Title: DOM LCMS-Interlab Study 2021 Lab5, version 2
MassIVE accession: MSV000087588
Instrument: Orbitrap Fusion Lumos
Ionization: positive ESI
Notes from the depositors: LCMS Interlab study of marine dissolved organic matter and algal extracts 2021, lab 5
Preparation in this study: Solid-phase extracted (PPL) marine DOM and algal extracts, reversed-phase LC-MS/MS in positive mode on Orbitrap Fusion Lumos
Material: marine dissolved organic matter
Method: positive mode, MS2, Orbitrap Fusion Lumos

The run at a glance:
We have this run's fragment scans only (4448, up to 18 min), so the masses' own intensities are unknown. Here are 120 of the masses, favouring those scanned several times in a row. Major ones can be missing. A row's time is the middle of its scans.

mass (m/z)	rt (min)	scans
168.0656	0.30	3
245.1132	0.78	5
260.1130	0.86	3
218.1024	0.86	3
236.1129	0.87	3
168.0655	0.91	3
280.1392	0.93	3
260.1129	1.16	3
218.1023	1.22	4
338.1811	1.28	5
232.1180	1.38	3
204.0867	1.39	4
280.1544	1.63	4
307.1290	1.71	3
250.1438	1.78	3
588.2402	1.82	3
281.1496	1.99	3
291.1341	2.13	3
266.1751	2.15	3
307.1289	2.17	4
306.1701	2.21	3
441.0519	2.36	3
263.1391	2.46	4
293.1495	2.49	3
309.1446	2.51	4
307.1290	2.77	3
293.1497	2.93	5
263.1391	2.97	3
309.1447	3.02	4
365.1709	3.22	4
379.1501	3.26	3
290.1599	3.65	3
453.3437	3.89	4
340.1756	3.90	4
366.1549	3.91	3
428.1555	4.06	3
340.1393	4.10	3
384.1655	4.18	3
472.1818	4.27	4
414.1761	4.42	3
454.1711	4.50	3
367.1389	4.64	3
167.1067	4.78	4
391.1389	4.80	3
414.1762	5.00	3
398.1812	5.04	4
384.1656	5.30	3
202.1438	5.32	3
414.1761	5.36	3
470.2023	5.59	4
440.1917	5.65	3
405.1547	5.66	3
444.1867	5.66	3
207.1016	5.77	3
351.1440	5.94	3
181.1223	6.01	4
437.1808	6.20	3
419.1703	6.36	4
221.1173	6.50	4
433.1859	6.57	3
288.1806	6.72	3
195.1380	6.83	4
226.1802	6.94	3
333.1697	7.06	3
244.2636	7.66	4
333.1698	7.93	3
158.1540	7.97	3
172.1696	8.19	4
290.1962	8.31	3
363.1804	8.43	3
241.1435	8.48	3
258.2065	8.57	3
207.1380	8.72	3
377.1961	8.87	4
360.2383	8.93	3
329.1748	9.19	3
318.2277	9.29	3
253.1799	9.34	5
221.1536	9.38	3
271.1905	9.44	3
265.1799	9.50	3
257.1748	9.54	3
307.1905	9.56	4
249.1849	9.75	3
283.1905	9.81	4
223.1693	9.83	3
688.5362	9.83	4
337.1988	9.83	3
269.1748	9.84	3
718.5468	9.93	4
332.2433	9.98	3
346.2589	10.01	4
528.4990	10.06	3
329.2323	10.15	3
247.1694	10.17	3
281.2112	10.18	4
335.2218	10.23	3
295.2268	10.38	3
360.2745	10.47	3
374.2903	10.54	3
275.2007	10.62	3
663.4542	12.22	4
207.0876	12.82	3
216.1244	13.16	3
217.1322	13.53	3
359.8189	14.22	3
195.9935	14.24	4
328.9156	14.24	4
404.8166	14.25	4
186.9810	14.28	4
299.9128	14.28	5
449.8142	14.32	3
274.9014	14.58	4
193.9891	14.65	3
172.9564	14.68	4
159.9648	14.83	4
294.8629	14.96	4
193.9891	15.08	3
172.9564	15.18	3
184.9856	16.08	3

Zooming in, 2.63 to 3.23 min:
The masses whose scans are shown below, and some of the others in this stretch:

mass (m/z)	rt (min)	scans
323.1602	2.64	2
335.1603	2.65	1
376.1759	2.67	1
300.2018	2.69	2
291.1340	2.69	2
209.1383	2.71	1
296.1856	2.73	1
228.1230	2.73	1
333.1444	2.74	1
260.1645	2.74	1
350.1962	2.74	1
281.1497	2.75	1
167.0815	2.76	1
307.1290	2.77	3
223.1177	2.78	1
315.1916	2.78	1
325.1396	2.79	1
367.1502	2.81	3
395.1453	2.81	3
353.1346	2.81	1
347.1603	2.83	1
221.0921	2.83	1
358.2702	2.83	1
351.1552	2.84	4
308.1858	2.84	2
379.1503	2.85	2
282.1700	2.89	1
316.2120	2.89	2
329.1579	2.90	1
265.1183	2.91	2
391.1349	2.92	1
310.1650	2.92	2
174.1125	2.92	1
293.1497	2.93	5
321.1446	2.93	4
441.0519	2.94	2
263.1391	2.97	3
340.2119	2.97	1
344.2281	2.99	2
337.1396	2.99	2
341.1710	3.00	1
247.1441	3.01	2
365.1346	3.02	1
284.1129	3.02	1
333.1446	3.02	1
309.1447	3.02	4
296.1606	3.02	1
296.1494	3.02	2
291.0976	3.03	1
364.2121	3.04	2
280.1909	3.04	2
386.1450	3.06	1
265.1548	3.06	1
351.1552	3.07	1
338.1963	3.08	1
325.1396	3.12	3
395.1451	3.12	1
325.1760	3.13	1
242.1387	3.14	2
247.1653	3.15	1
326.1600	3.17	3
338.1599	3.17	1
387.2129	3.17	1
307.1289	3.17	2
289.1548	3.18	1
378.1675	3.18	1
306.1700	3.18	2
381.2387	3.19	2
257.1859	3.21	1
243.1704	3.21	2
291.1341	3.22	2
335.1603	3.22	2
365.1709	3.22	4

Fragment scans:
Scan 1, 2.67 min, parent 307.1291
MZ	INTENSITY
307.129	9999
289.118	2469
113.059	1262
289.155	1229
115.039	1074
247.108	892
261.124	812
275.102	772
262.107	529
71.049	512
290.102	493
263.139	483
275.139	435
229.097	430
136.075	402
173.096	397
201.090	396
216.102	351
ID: Ion formula C15H19N2O5+; adduct and structure open.
Peak assignments: m/z 307.129 C15H19N2O5+ (precursor) | m/z 290.102 C15H16NO5+ | m/z 289.118 C15H17N2O4+ | m/z 275.102 C14H15N2O4+ | m/z 263.139 C14H19N2O3+ | m/z 262.107 C14H16NO4+ | m/z 261.124 C14H17N2O3+ | m/z 247.108 C13H15N2O3+ | m/z 229.097 C13H13N2O2+ | m/z 216.102 C13H14NO2+ | m/z 201.090 C13H13O2+ | m/z 173.096 C12H13O+ | m/z 136.075 C8H10NO+ | m/z 115.039 C5H7O3+ | m/z 113.059 C6H9O2+ | m/z 71.049 C4H7O+

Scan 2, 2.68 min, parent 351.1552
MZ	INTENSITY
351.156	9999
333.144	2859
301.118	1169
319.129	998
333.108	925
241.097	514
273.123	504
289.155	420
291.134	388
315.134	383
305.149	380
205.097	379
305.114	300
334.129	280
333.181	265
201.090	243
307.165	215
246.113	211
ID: Tentative composition C17H23N2O6+.
Peak assignments: m/z 351.156 C17H23N2O6+ (precursor) | m/z 334.129 C17H20NO6+ | m/z 333.144 C17H21N2O5+ | m/z 319.129 C16H19N2O5+ | m/z 315.134 C17H19N2O4+ | m/z 307.165 C16H23N2O4+ | m/z 305.149 C16H21N2O4+ | m/z 301.118 C16H17N2O4+ | m/z 291.134 C15H19N2O4+ | m/z 289.155 C16H21N2O3+ | m/z 273.123 C15H17N2O3+ | m/z 246.113 C14H16NO3+ | m/z 241.097 C14H13N2O2+ | m/z 205.097 C11H13N2O2+ | m/z 201.090 C13H13O2+

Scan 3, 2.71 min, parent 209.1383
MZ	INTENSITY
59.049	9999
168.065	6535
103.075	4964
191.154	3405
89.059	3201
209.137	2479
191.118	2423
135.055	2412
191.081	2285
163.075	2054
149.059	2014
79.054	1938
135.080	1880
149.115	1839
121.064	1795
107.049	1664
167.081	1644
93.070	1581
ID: Ion C9H21O5+, likely [M+H]+ of C9H20O5; structure open.

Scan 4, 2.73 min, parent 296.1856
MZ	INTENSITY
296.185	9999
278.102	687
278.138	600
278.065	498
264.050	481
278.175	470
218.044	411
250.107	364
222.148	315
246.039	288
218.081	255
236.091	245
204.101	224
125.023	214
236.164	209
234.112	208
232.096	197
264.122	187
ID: Tentative composition C16H26NO4+. A better scan would help confirm this.

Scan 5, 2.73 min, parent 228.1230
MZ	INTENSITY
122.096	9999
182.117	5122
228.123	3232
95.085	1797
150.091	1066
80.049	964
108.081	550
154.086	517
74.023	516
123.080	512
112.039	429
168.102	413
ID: Ion C11H18NO4+, likely [M+H]+ of C11H17NO4; structure open.
Peak assignments: m/z 228.123 C11H18NO4+ (precursor) | m/z 182.117 C10H16NO2+ | m/z 168.102 C9H14NO2+ | m/z 154.086 C8H12NO2+ | m/z 150.091 C9H12NO+ | m/z 123.080 C8H11O+ | m/z 122.096 C8H12N+ | m/z 112.039 C5H6NO2+ | m/z 108.081 C7H10N+ | m/z 95.085 C7H11+ | m/z 80.049 C5H6N+ | m/z 74.023 C2H4NO2+
Possible structures for C11H17NO4 [M+H]+ (probability): C=C(C)C1CNC(C(=O)O)C1CC(=O)OC (in silico) (0.15) | something else (0.85)

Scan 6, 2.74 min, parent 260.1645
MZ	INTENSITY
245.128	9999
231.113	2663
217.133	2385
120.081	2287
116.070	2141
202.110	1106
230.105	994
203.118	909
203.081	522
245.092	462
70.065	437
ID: Fragments with one fitting formula: 120.081 C8H10N+, 116.070 C5H10NO2+. Possible markers: 120.081 (phenylalanine immonium).

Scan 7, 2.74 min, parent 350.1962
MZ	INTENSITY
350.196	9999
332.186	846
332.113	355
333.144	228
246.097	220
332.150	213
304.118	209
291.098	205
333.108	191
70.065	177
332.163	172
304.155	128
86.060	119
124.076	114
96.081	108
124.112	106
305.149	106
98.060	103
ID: Tentative composition C19H28NO5+.
Peak assignments: m/z 350.196 C19H28NO5+ (precursor) | m/z 332.186 C19H26NO4+ | m/z 304.155 C17H22NO4+ | m/z 124.112 C8H14N+ | m/z 124.076 C7H10NO+ | m/z 98.060 C5H8NO+ | m/z 96.081 C6H10N+ | m/z 86.060 C4H8NO+ | m/z 70.065 C4H8N+
Possible structures for C19H27NO5 [M+H]+ (probability): COc1cc2c(cc1OC)C1CC(O)C(CC(C)C(=O)O)CN1CC2 (0.10) | something else (0.90)

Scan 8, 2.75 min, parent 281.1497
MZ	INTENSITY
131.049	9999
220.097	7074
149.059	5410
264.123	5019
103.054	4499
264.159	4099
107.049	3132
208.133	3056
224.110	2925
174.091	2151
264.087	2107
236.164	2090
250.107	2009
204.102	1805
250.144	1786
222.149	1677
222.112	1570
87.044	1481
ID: Ion formula C14H21N2O4+; adduct and structure open. This ion alone may not settle the call.
Peak assignments: m/z 264.123 C14H18NO4+ | m/z 250.107 C13H16NO4+ | m/z 222.149 C13H20NO2+ | m/z 222.112 C12H16NO3+ | m/z 220.097 C12H14NO3+ | m/z 208.133 C12H18NO2+ | m/z 204.102 C12H14NO2+ | m/z 174.091 C11H12NO+ | m/z 149.059 C9H9O2+ | m/z 131.049 C9H7O+ | m/z 107.049 C7H7O+ | m/z 103.054 C8H7+ | m/z 87.044 C4H7O2+

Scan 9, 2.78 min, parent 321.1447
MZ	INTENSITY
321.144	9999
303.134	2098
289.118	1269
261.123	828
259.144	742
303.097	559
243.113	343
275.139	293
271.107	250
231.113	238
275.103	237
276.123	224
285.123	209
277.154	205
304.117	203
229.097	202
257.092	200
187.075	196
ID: Ion formula C16H21N2O5+; adduct and structure open.
Peak assignments: m/z 321.144 C16H21N2O5+ (precursor) | m/z 304.117 C16H18NO5+ | m/z 303.134 C16H19N2O4+ | m/z 289.118 C15H17N2O4+ | m/z 285.123 C16H17N2O3+ | m/z 277.154 C15H21N2O3+ | m/z 276.123 C15H18NO4+ | m/z 275.139 C15H19N2O3+ | m/z 275.103 C14H15N2O4+ | m/z 271.107 C15H15N2O3+ | m/z 261.123 C14H17N2O3+ | m/z 259.144 C15H19N2O2+ | m/z 257.092 C14H13N2O3+ | m/z 243.113 C14H15N2O2+ | m/z 231.113 C13H15N2O2+ | m/z 229.097 C13H13N2O2+ | m/z 187.075 C12H11O2+

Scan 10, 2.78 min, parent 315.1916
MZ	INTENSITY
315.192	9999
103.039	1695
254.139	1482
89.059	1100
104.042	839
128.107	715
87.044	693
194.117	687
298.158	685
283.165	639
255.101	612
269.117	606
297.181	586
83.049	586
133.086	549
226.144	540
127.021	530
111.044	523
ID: Mass differences fit H2O to 297.181, CH4O to 283.165. Tentative formulas, best first: C15H27N2O5+ 0.82. Top candidate: [M+H]+ of C15H26N2O5. Assuming C15H27N2O5+: fragment formulas: 283.165 C14H23N2O4+, 254.139 C13H20NO4+, 226.144 C12H20NO3+, 194.117 C11H16NO2+, 133.086 C6H13O3+, 128.107 C7H14NO+, 111.044 C6H7O2+, 103.039 C4H7O3+, 89.059 C4H9O2+, 87.044 C4H7O2+, 83.049 C5H7O+.

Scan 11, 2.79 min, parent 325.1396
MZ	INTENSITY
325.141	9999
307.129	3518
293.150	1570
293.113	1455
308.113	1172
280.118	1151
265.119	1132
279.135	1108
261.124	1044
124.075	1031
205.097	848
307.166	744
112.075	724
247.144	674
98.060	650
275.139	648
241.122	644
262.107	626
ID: Ion formula C15H21N2O6+; adduct and structure open.
Peak assignments: m/z 325.141 C15H21N2O6+ (precursor) | m/z 308.113 C15H18NO6+ | m/z 307.129 C15H19N2O5+ | m/z 293.113 C14H17N2O5+ | m/z 280.118 C14H18NO5+ | m/z 262.107 C14H16NO4+ | m/z 261.124 C14H17N2O3+ | m/z 247.144 C14H19N2O2+ | m/z 205.097 C11H13N2O2+ | m/z 124.075 C7H10NO+ | m/z 112.075 C6H10NO+ | m/z 98.060 C5H8NO+

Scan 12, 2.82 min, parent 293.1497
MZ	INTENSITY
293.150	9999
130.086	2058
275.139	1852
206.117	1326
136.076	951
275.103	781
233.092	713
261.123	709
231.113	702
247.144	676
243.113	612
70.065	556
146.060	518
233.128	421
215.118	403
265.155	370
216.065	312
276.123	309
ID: Ion formula C15H21N2O4+; adduct and structure open.
Peak assignments: m/z 293.150 C15H21N2O4+ (precursor) | m/z 276.123 C15H18NO4+ | m/z 275.139 C15H19N2O3+ | m/z 265.155 C14H21N2O3+ | m/z 261.123 C14H17N2O3+ | m/z 247.144 C14H19N2O2+ | m/z 243.113 C14H15N2O2+ | m/z 233.128 C13H17N2O2+ | m/z 233.092 C12H13N2O3+ | m/z 231.113 C13H15N2O2+ | m/z 216.065 C12H10NO3+ | m/z 215.118 C13H15N2O+ | m/z 206.117 C12H16NO2+ | m/z 146.060 C9H8NO+ | m/z 136.076 C8H10NO+ | m/z 130.086 C6H12NO2+ | m/z 70.065 C4H8N+

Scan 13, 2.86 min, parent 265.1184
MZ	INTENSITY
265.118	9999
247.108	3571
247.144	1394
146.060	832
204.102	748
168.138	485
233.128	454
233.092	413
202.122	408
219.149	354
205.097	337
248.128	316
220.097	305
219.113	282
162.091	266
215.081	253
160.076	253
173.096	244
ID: Ion formula C13H17N2O4+; adduct and structure open.
Peak assignments: m/z 265.118 C13H17N2O4+ (precursor) | m/z 247.108 C13H15N2O3+ | m/z 233.092 C12H13N2O3+ | m/z 220.097 C12H14NO3+ | m/z 219.113 C12H15N2O2+ | m/z 215.081 C12H11N2O2+ | m/z 205.097 C11H13N2O2+ | m/z 204.102 C12H14NO2+ | m/z 173.096 C12H13O+ | m/z 162.091 C10H12NO+ | m/z 160.076 C10H10NO+ | m/z 146.060 C9H8NO+

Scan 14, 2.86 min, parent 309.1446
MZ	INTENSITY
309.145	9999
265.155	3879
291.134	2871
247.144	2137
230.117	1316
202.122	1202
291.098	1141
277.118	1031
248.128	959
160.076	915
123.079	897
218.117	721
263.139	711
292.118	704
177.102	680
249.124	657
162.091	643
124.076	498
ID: Ion formula C15H21N2O5+; adduct and structure open.
Peak assignments: m/z 309.145 C15H21N2O5+ (precursor) | m/z 292.118 C15H18NO5+ | m/z 291.134 C15H19N2O4+ | m/z 277.118 C14H17N2O4+ | m/z 265.155 C14H21N2O3+ | m/z 263.139 C14H19N2O3+ | m/z 249.124 C13H17N2O3+ | m/z 248.128 C14H18NO3+ | m/z 247.144 C14H19N2O2+ | m/z 230.117 C14H16NO2+ | m/z 218.117 C13H16NO2+ | m/z 202.122 C13H16NO+ | m/z 177.102 C10H13N2O+ | m/z 162.091 C10H12NO+ | m/z 160.076 C10H10NO+ | m/z 124.076 C7H10NO+

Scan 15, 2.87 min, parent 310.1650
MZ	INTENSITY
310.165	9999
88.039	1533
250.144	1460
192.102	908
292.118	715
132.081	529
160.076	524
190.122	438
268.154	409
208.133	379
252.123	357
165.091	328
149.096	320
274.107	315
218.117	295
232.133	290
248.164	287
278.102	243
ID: Ion formula C16H24NO5+; adduct and structure open.
Peak assignments: m/z 310.165 C16H24NO5+ (precursor) | m/z 268.154 C14H22NO4+ | m/z 252.123 C13H18NO4+ | m/z 250.144 C14H20NO3+ | m/z 248.164 C15H22NO2+ | m/z 232.133 C14H18NO2+ | m/z 218.117 C13H16NO2+ | m/z 208.133 C12H18NO2+ | m/z 192.102 C11H14NO2+ | m/z 190.122 C12H16NO+ | m/z 165.091 C10H13O2+ | m/z 160.076 C10H10NO+ | m/z 149.096 C10H13O+ | m/z 132.081 C9H10N+ | m/z 88.039 C3H6NO2+

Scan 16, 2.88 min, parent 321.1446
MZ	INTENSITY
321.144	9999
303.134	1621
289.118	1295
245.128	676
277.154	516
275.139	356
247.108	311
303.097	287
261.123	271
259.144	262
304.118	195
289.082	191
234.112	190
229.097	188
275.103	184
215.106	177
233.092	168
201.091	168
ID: Ion formula C16H21N2O5+; adduct and structure open.
Peak assignments: m/z 321.144 C16H21N2O5+ (precursor) | m/z 304.118 C16H18NO5+ | m/z 303.134 C16H19N2O4+ | m/z 289.118 C15H17N2O4+ | m/z 277.154 C15H21N2O3+ | m/z 275.139 C15H19N2O3+ | m/z 275.103 C14H15N2O4+ | m/z 261.123 C14H17N2O3+ | m/z 259.144 C15H19N2O2+ | m/z 247.108 C13H15N2O3+ | m/z 245.128 C14H17N2O2+ | m/z 234.112 C13H16NO3+ | m/z 233.092 C12H13N2O3+ | m/z 229.097 C13H13N2O2+ | m/z 215.106 C14H15O2+ | m/z 201.091 C13H13O2+

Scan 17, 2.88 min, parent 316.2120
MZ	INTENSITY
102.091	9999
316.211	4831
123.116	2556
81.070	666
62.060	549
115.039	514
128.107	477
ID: Ion C16H30NO5+, likely [M+H]+ of C16H29NO5; structure open.
Peak assignments: m/z 316.211 C16H30NO5+ (precursor) | m/z 128.107 C7H14NO+ | m/z 123.116 C9H15+ | m/z 115.039 C5H7O3+ | m/z 102.091 C5H12NO+ | m/z 81.070 C6H9+ | m/z 62.060 C2H8NO+
Possible structures for C16H29NO5 [M+H]+ (probability): COC(=O)CCC(=O)OCCN1C(C)(C)CC(O)CC1(C)C (0.11) | CC1(C)CC(OC(=O)CCCC(=O)O)CC(C)(C)N1CCO (in silico) (0.03) | COC(=O)CCC(=O)OC1CC(C)(C)N(CCO)C(C)(C)C1 (in silico) (0.03) | something else (0.83)

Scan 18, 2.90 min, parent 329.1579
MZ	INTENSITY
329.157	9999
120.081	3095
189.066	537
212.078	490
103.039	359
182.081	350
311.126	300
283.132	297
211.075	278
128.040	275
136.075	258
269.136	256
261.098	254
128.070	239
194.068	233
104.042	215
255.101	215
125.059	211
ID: Fragments with one fitting formula: 136.075 C8H10NO+, 128.070 C6H10NO2+, 125.059 C7H9O2+, 120.081 C8H10N+, 103.039 C4H7O3+. Possible markers: 120.081 (phenylalanine immonium).

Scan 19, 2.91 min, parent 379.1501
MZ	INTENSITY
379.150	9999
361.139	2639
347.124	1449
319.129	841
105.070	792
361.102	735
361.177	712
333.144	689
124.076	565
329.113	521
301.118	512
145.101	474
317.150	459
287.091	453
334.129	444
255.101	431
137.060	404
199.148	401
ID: Ion formula C18H23N2O7+; adduct and structure open.
Peak assignments: m/z 379.150 C18H23N2O7+ (precursor) | m/z 361.139 C18H21N2O6+ | m/z 347.124 C17H19N2O6+ | m/z 334.129 C17H20NO6+ | m/z 333.144 C17H21N2O5+ | m/z 329.113 C17H17N2O5+ | m/z 319.129 C16H19N2O5+ | m/z 301.118 C16H17N2O4+ | m/z 287.091 C16H15O5+ | m/z 255.101 C16H15O3+ | m/z 199.148 C15H19+ | m/z 145.101 C11H13+ | m/z 137.060 C8H9O2+ | m/z 124.076 C7H10NO+ | m/z 105.070 C8H9+

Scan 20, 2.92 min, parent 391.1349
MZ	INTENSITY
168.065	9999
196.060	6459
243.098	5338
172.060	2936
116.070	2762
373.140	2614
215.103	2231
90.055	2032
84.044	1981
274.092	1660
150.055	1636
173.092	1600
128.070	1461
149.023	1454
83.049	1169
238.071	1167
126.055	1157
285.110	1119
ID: Tentative composition C15H23N2O10+.
Peak assignments: m/z 274.092 C11H16NO7+ | m/z 243.098 C10H15N2O5+ | m/z 238.071 C11H12NO5+ | m/z 215.103 C9H15N2O4+ | m/z 196.060 C9H10NO4+ | m/z 173.092 C7H13N2O3+ | m/z 172.060 C7H10NO4+ | m/z 168.065 C8H10NO3+ | m/z 150.055 C8H8NO2+ | m/z 149.023 C8H5O3+ | m/z 128.070 C6H10NO2+ | m/z 126.055 C6H8NO2+ | m/z 116.070 C5H10NO2+ | m/z 90.055 C3H8NO2+ | m/z 84.044 C4H6NO+ | m/z 83.049 C5H7O+

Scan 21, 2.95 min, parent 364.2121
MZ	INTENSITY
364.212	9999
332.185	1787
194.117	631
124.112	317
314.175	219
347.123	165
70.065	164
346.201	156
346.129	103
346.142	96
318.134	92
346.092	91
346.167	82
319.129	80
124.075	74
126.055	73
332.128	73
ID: Ion C20H30NO5+, likely [M+H]+ of C20H29NO5; structure open.
Peak assignments: m/z 364.212 C20H30NO5+ (precursor) | m/z 346.201 C20H28NO4+ | m/z 332.185 C19H26NO4+ | m/z 314.175 C19H24NO3+ | m/z 194.117 C11H16NO2+ | m/z 126.055 C6H8NO2+ | m/z 124.112 C8H14N+ | m/z 124.075 C7H10NO+ | m/z 70.065 C4H8N+

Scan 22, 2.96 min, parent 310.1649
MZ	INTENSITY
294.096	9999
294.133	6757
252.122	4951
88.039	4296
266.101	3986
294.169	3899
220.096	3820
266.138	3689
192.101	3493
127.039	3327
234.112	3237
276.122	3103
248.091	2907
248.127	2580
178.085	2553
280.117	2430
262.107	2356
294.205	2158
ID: Tentative composition C16H24NO5+.
Peak assignments: m/z 294.133 C15H20NO5+ | m/z 280.117 C14H18NO5+ | m/z 276.122 C15H18NO4+ | m/z 266.138 C14H20NO4+ | m/z 266.101 C13H16NO5+ | m/z 262.107 C14H16NO4+ | m/z 252.122 C13H18NO4+ | m/z 248.127 C14H18NO3+ | m/z 248.091 C13H14NO4+ | m/z 234.112 C13H16NO3+ | m/z 220.096 C12H14NO3+ | m/z 192.101 C11H14NO2+ | m/z 178.085 C10H12NO2+ | m/z 127.039 C6H7O3+ | m/z 88.039 C3H6NO2+

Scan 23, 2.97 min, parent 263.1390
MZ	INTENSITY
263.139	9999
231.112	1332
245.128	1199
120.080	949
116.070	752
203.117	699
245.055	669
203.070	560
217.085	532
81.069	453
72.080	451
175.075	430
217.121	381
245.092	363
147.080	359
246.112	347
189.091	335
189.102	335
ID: Ion formula C14H19N2O3+; adduct and structure open.
Peak assignments: m/z 263.139 C14H19N2O3+ (precursor) | m/z 246.112 C14H16NO3+ | m/z 245.128 C14H17N2O2+ | m/z 231.112 C13H15N2O2+ | m/z 217.085 C13H13O3+ | m/z 203.117 C12H15N2O+ | m/z 203.070 C12H11O3+ | m/z 189.102 C11H13N2O+ | m/z 189.091 C12H13O2+ | m/z 175.075 C11H11O2+ | m/z 147.080 C10H11O+ | m/z 120.080 C8H10N+ | m/z 116.070 C5H10NO2+ | m/z 81.069 C6H9+ | m/z 72.080 C4H10N+

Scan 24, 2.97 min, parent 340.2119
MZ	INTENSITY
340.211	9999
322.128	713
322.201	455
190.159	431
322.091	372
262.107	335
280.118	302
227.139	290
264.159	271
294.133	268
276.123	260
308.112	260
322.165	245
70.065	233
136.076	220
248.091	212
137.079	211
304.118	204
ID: Tentative composition C18H30NO5+.

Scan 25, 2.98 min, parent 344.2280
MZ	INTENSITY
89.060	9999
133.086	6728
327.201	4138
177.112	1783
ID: C14H30O8, seen as [M+NH4]+; assigned to heptaethylene glycol, OCCOCCOCCOCCOCCOCCOCCO. Class: Organooxygen compounds.
Peak assignments: m/z 327.201 C14H31O8+ | m/z 177.112 C8H17O4+ | m/z 133.086 C6H13O3+ | m/z 89.060 C4H9O2+
Possible structures for C14H30O8 [M+NH4]+ (probability): heptaethylene glycol, OCCOCCOCCOCCOCCOCCOCCO (0.96) | something else (0.04)

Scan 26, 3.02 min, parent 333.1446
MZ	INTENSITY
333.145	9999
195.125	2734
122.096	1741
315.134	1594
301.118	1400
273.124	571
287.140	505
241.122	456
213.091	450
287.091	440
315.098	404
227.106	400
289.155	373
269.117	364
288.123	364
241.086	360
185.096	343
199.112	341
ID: Tentative composition C17H21N2O5+.
Peak assignments: m/z 333.145 C17H21N2O5+ (precursor) | m/z 315.134 C17H19N2O4+ | m/z 301.118 C16H17N2O4+ | m/z 288.123 C16H18NO4+ | m/z 287.091 C16H15O5+ | m/z 273.124 C15H17N2O3+ | m/z 241.122 C16H17O2+ | m/z 241.086 C15H13O3+ | m/z 227.106 C15H15O2+ | m/z 213.091 C14H13O2+ | m/z 199.112 C14H15O+ | m/z 195.125 C11H17NO2+• | m/z 185.096 C13H13O+ | m/z 122.096 C8H12N+

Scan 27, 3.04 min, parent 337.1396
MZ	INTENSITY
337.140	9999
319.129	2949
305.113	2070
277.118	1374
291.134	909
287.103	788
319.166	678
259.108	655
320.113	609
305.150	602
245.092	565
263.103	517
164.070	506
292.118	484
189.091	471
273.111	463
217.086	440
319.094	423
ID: Tentative composition C16H21N2O6+.
Peak assignments: m/z 337.140 C16H21N2O6+ (precursor) | m/z 320.113 C16H18NO6+ | m/z 319.129 C16H19N2O5+ | m/z 305.113 C15H17N2O5+ | m/z 292.118 C15H18NO5+ | m/z 291.134 C15H19N2O4+ | m/z 287.103 C15H15N2O4+ | m/z 277.118 C14H17N2O4+ | m/z 263.103 C13H15N2O4+ | m/z 259.108 C14H15N2O3+ | m/z 245.092 C13H13N2O3+ | m/z 217.086 C13H13O3+ | m/z 189.091 C12H13O2+ | m/z 164.070 C9H10NO2+

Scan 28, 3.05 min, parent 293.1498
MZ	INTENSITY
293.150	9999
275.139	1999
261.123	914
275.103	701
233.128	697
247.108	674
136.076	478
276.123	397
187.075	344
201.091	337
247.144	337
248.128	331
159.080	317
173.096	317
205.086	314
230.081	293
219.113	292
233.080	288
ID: Ion formula C15H21N2O4+; adduct and structure open.
Peak assignments: m/z 293.150 C15H21N2O4+ (precursor) | m/z 276.123 C15H18NO4+ | m/z 275.139 C15H19N2O3+ | m/z 261.123 C14H17N2O3+ | m/z 248.128 C14H18NO3+ | m/z 247.144 C14H19N2O2+ | m/z 247.108 C13H15N2O3+ | m/z 233.128 C13H17N2O2+ | m/z 233.080 C13H13O4+ | m/z 230.081 C13H12NO3+ | m/z 219.113 C12H15N2O2+ | m/z 205.086 C12H13O3+ | m/z 201.091 C13H13O2+ | m/z 187.075 C12H11O2+ | m/z 173.096 C12H13O+ | m/z 159.080 C11H11O+ | m/z 136.076 C8H10NO+
Possible structures for C15H20N2O4 [M+H]+ (probability): Epiderstatin, CC1CC(C)C(O)=NC1=CC(=O)CC1CC(=O)N=C(O)C1 (0.06) | Bripiodionen, CC(C)C1OC(=C2C(=O)C(CC(N)=O)N=C2O)C=CC1C (0.06) | something else (0.88)

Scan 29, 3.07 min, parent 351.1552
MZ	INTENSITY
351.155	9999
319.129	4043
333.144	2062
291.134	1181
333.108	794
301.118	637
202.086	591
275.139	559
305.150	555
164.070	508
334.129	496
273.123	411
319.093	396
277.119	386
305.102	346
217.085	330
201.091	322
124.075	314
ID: Ion formula C17H23N2O6+; adduct and structure open.
Peak assignments: m/z 351.155 C17H23N2O6+ (precursor) | m/z 334.129 C17H20NO6+ | m/z 333.144 C17H21N2O5+ | m/z 319.129 C16H19N2O5+ | m/z 305.150 C16H21N2O4+ | m/z 305.102 C16H17O6+ | m/z 301.118 C16H17N2O4+ | m/z 291.134 C15H19N2O4+ | m/z 277.119 C14H17N2O4+ | m/z 275.139 C15H19N2O3+ | m/z 273.123 C15H17N2O3+ | m/z 217.085 C13H13O3+ | m/z 202.086 C12H12NO2+ | m/z 201.091 C13H13O2+ | m/z 164.070 C9H10NO2+ | m/z 124.075 C7H10NO+

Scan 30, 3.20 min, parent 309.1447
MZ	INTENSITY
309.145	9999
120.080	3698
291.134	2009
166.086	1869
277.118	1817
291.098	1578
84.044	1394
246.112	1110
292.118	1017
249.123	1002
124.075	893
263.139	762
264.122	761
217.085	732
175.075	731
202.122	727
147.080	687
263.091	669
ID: Ion C15H21N2O5+, likely [M+H]+ of C15H20N2O5; structure open.
Peak assignments: m/z 309.145 C15H21N2O5+ (precursor) | m/z 292.118 C15H18NO5+ | m/z 291.134 C15H19N2O4+ | m/z 277.118 C14H17N2O4+ | m/z 264.122 C14H18NO4+ | m/z 263.139 C14H19N2O3+ | m/z 263.091 C14H15O5+ | m/z 249.123 C13H17N2O3+ | m/z 246.112 C14H16NO3+ | m/z 217.085 C13H13O3+ | m/z 202.122 C13H16NO+ | m/z 175.075 C11H11O2+ | m/z 166.086 C9H12NO2+ | m/z 147.080 C10H11O+ | m/z 124.075 C7H10NO+ | m/z 120.080 C8H10N+ | m/z 84.044 C4H6NO+

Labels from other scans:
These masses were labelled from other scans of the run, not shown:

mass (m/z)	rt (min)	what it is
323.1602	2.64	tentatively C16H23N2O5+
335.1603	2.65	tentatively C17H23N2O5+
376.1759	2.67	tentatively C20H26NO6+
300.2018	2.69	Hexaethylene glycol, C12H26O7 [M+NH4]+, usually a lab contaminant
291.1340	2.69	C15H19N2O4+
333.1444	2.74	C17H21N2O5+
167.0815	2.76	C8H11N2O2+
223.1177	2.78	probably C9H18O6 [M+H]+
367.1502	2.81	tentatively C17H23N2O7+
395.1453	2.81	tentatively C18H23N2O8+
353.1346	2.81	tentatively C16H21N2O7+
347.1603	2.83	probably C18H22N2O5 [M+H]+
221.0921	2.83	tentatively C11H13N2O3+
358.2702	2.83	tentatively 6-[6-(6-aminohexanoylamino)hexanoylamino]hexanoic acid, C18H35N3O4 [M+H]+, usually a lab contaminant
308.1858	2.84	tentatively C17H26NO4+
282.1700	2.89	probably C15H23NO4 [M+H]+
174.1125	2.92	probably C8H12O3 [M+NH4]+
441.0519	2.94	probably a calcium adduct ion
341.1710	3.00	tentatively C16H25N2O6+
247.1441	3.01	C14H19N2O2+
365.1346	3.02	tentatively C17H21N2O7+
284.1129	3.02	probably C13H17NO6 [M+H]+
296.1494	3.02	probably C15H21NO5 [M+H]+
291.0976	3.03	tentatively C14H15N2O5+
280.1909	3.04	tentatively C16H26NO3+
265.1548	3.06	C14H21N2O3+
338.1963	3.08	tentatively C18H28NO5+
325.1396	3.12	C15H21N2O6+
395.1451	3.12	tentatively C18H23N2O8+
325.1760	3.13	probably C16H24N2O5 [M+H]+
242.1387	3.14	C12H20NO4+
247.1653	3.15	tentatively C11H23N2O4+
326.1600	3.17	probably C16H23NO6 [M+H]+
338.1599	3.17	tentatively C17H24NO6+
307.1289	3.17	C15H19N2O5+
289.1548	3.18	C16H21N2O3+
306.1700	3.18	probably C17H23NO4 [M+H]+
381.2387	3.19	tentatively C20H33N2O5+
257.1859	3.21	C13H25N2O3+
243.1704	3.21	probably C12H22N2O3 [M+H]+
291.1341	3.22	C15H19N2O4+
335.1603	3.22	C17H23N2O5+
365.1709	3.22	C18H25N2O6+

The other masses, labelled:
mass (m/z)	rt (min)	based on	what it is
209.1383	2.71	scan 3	probably C9H20O5 [M+H]+
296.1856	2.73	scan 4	tentatively C16H26NO4+
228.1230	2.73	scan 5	probably C11H17NO4 [M+H]+
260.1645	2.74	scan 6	unknown
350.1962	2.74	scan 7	tentatively C19H28NO5+
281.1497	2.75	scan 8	probably C14H21N2O4+
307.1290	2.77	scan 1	C15H19N2O5+
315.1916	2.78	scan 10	unknown
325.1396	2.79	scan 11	C15H21N2O6+
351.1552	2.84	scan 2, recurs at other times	tentatively C17H23N2O6+ (perhaps background, or a peak's tail)
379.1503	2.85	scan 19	C18H23N2O7+
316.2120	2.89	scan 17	probably C16H29NO5 [M+H]+
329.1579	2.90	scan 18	unknown
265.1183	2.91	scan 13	C13H17N2O4+
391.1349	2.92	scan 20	tentatively C15H23N2O10+
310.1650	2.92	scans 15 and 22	C16H24NO5+
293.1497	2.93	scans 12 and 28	C15H21N2O4+
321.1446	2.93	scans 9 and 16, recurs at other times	C16H21N2O5+ (perhaps background, or a peak's tail)
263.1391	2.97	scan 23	C14H19N2O3+
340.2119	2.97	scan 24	tentatively C18H30NO5+
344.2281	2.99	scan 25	heptaethylene glycol, C14H30O8 [M+NH4]+, usually a lab contaminant
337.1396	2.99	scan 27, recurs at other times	tentatively C16H21N2O6+ (perhaps background, or a peak's tail)
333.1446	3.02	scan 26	tentatively C17H21N2O5+
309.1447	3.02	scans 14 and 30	probably C15H20N2O5 [M+H]+
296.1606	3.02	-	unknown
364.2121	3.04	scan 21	probably C20H29NO5 [M+H]+
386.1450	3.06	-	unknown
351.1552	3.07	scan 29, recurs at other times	C17H23N2O6+ (perhaps background, or a peak's tail)
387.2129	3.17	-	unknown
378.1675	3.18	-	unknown